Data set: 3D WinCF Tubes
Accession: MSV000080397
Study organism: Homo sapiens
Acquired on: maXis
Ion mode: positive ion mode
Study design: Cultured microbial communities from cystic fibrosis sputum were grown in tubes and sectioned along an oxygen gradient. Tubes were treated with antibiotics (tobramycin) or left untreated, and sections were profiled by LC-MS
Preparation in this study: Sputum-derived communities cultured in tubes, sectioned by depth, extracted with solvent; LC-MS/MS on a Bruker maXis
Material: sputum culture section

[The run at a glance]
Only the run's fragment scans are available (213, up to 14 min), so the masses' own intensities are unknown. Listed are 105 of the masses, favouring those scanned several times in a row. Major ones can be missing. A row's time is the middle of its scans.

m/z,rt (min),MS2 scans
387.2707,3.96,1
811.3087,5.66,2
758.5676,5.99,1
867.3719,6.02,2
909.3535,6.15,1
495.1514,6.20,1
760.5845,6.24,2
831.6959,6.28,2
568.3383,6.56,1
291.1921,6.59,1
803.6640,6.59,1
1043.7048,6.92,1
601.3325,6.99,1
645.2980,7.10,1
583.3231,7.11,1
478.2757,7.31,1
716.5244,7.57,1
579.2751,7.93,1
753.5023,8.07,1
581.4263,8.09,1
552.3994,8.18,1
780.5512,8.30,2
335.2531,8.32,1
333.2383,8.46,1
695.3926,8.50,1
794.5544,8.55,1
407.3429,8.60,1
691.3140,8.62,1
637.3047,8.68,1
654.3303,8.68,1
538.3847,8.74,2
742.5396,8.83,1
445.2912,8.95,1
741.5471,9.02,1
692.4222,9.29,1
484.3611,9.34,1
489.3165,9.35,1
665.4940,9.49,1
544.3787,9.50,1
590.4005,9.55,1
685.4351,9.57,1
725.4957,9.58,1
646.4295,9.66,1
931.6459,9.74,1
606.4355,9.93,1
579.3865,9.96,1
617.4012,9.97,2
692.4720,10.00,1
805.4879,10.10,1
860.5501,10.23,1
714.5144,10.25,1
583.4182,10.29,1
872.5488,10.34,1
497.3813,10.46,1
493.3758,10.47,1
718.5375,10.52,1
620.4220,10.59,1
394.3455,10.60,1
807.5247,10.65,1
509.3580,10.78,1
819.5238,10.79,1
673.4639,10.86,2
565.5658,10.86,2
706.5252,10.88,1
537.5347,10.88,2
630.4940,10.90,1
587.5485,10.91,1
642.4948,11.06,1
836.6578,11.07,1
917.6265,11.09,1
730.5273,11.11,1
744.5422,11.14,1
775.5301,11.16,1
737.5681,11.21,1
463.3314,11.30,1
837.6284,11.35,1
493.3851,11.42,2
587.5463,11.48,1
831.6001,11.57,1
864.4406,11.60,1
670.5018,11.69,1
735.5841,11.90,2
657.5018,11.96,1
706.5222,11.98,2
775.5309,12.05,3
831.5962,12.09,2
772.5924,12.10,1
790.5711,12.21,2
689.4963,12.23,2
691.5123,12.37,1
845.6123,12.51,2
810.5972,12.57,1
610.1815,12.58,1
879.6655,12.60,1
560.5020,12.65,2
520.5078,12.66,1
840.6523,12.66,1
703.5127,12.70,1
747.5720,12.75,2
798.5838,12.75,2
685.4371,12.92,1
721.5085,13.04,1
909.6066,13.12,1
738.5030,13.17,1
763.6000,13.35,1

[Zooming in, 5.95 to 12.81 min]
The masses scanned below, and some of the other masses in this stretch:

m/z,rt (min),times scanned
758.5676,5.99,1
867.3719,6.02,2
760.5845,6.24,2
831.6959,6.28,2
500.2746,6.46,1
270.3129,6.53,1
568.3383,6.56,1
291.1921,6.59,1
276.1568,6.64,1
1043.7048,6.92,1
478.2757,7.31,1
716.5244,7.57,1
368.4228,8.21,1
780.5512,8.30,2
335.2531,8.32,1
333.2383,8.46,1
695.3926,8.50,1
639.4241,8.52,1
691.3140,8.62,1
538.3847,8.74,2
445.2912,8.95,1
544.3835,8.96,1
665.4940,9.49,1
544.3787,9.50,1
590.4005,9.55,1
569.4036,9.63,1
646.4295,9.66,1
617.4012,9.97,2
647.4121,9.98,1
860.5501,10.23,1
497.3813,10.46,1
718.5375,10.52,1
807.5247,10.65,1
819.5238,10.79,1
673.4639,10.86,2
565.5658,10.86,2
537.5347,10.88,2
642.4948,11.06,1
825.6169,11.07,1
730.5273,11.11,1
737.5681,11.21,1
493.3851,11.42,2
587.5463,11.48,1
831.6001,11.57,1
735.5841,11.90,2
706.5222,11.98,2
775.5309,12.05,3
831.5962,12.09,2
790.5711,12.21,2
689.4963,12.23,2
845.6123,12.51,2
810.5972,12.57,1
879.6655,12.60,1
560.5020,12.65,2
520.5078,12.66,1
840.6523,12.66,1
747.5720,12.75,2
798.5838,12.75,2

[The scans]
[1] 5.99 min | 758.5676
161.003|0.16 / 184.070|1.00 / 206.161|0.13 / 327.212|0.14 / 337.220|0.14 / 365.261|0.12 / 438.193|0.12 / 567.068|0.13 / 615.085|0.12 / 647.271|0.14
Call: Best ion formula, uncertain: C42H81NO8P+.

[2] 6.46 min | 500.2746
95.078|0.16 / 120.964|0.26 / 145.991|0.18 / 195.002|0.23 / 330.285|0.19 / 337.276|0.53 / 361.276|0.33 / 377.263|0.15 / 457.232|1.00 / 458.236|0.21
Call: Assigned product ions: 457.232 C21H39NaO7P+, 195.002 C3H9NaO6P+. Likely the lipid LPE 18:2 (C23H44NO7P, [M+Na]+). (p = 0.74)

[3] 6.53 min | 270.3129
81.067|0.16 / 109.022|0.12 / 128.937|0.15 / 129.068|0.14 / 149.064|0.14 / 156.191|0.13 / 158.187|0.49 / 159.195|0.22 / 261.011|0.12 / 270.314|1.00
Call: Best ion formula, uncertain: C18H40N+. A better scan would help confirm this. Much of the strong signal is not assigned to this ion.

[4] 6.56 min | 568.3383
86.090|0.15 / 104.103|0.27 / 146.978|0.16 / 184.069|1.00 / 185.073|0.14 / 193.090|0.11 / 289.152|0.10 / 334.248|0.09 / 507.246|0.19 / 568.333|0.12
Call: Composition C30H51NO7P+; not identified further.

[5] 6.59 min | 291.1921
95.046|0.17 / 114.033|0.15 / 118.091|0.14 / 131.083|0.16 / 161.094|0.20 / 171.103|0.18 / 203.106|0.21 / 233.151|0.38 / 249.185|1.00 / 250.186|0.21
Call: Formula: undetermined. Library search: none.

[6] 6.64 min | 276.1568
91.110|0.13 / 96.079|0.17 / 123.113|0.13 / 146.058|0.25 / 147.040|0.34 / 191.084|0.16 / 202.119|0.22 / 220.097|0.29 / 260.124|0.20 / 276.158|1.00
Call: Best ion formula, uncertain: C16H22NO3+. The call may need more than this one scan.

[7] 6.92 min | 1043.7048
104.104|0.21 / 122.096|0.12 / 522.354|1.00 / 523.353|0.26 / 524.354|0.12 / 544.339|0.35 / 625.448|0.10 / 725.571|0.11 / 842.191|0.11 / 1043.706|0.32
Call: Composition C52H105N2O14P2+; not identified further. Another ion of the same compound would help confirm this. Much of the strong signal is not assigned to this ion.

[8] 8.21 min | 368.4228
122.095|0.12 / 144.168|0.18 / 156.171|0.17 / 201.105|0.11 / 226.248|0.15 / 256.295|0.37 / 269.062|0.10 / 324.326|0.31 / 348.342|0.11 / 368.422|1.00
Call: Best ion formula, uncertain: C25H54N+. A better scan would help confirm this. Much of the strong signal is not assigned to this ion.

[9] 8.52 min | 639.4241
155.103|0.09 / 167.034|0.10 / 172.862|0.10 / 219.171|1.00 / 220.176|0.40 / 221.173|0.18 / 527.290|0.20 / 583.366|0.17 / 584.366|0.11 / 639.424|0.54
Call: Best ion formula, uncertain: C39H59O7+. Another ion of the same compound would help confirm this. Much of the strong signal is not assigned to this ion.

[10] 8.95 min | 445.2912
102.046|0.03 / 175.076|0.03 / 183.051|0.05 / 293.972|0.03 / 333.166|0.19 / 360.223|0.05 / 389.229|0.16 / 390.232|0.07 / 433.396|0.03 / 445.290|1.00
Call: Neutral losses: C4H8 to 389.229. Best ion formula, uncertain: C25H42NaO5+. Another ion of the same compound would help confirm this.

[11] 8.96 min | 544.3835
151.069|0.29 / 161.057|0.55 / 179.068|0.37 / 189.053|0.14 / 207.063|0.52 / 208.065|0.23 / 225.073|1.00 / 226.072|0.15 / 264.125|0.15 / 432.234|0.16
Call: Best ion formula, uncertain: C29H54NO8+. Another ion of the same compound would help confirm this. (p = 0.65)

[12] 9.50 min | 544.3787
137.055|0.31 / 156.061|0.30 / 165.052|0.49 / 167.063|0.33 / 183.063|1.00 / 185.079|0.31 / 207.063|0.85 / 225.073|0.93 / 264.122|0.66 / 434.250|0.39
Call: Best ion formula, uncertain: C29H54NO8+. A better scan would help confirm this.

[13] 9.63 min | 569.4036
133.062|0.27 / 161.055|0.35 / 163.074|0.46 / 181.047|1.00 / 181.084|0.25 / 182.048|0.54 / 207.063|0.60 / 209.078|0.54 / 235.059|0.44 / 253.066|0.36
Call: Best ion formula, uncertain: C32H57O8+. Another ion of the same compound would help confirm this. Much of the strong signal is not assigned to this ion.

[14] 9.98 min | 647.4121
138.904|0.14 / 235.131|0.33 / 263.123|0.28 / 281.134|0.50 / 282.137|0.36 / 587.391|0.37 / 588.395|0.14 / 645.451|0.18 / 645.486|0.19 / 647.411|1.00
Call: Neutral losses: C2H4O2 to 587.391. Formula: undetermined. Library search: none.

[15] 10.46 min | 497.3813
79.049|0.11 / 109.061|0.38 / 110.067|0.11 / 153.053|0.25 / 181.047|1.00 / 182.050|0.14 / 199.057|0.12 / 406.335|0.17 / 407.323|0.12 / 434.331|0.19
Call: Best ion formula, uncertain: C29H53O6+. Another ion of the same compound would help confirm this. Much of the strong signal is not assigned to this ion.

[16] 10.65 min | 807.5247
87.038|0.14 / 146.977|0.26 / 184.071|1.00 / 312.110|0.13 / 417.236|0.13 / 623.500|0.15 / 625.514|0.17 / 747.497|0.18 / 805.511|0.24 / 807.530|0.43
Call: Neutral losses: C2H4O2 to 747.497. Formula: undetermined. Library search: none.

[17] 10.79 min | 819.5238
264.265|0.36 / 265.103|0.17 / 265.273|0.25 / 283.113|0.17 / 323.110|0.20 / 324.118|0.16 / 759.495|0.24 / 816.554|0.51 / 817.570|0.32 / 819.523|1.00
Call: Best ion formula, uncertain: C44H76NaO12+. A better scan would help confirm this.

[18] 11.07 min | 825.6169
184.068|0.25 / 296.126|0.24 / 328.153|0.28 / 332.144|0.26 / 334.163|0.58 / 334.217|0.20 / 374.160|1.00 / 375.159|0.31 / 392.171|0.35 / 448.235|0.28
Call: Formula: undetermined. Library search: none.

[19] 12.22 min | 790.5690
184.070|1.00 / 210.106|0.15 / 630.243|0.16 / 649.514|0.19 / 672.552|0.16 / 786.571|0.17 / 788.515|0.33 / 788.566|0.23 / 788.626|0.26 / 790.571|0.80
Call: Best ion formula, uncertain: C46H81NO7P+. A better scan would help confirm this.

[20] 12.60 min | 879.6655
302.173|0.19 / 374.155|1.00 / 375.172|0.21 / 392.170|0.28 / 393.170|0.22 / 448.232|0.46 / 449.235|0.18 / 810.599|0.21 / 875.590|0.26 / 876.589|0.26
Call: Formula: undetermined. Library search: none.

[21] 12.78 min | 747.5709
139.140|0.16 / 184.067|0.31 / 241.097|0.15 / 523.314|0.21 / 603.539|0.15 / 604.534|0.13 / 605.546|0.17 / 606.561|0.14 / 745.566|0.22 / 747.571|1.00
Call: Best ion formula, uncertain: C43H80NaO8+. Another ion of the same compound would help confirm this.

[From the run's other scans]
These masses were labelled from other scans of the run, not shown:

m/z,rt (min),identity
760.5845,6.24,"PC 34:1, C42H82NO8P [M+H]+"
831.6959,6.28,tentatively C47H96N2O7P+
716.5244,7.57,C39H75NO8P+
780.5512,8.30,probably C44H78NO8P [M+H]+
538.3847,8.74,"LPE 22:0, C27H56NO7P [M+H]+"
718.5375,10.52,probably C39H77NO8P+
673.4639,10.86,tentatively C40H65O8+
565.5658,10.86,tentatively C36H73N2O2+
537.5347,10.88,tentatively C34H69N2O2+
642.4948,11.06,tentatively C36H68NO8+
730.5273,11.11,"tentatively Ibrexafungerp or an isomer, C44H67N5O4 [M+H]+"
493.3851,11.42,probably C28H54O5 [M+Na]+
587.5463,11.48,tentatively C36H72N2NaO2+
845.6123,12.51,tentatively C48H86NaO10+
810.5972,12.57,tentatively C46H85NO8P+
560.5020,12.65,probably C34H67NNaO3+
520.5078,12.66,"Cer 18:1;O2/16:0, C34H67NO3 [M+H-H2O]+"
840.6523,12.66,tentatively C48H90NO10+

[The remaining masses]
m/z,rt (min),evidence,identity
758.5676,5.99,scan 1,tentatively C42H81NO8P+
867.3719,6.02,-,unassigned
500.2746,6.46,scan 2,"likely LPE 18:2, C23H44NO7P [M+Na]+"
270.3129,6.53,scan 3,tentatively C18H40N+ (the spectrum may be mixed)
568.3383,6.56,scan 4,probably C30H51NO7P+
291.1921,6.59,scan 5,unassigned
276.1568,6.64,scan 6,tentatively C16H22NO3+
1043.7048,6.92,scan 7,probably C52H105N2O14P2+ (the spectrum may be mixed)
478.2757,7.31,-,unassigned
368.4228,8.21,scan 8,tentatively C25H54N+ (the spectrum may be mixed)
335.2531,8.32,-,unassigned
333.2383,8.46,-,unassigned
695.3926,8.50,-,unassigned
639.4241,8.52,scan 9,tentatively C39H59O7+ (the spectrum may be mixed)
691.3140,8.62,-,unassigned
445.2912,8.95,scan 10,tentatively C25H42NaO5+
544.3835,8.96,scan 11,tentatively C29H54NO8+
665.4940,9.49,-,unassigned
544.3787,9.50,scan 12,tentatively C29H54NO8+
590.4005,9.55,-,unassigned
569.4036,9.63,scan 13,tentatively C32H57O8+ (the spectrum may be mixed)
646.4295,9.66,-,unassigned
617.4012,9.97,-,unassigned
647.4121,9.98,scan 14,unassigned
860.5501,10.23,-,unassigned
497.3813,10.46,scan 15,tentatively C29H53O6+ (the spectrum may be mixed)
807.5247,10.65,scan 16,unassigned
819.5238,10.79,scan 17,tentatively C44H76NaO12+
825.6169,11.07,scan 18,unassigned
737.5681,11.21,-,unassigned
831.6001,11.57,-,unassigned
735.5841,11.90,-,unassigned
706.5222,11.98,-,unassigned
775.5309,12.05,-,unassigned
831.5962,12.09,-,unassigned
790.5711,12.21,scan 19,tentatively C46H81NO7P+
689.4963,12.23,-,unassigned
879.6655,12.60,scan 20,unassigned
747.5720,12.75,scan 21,tentatively C43H80NaO8+
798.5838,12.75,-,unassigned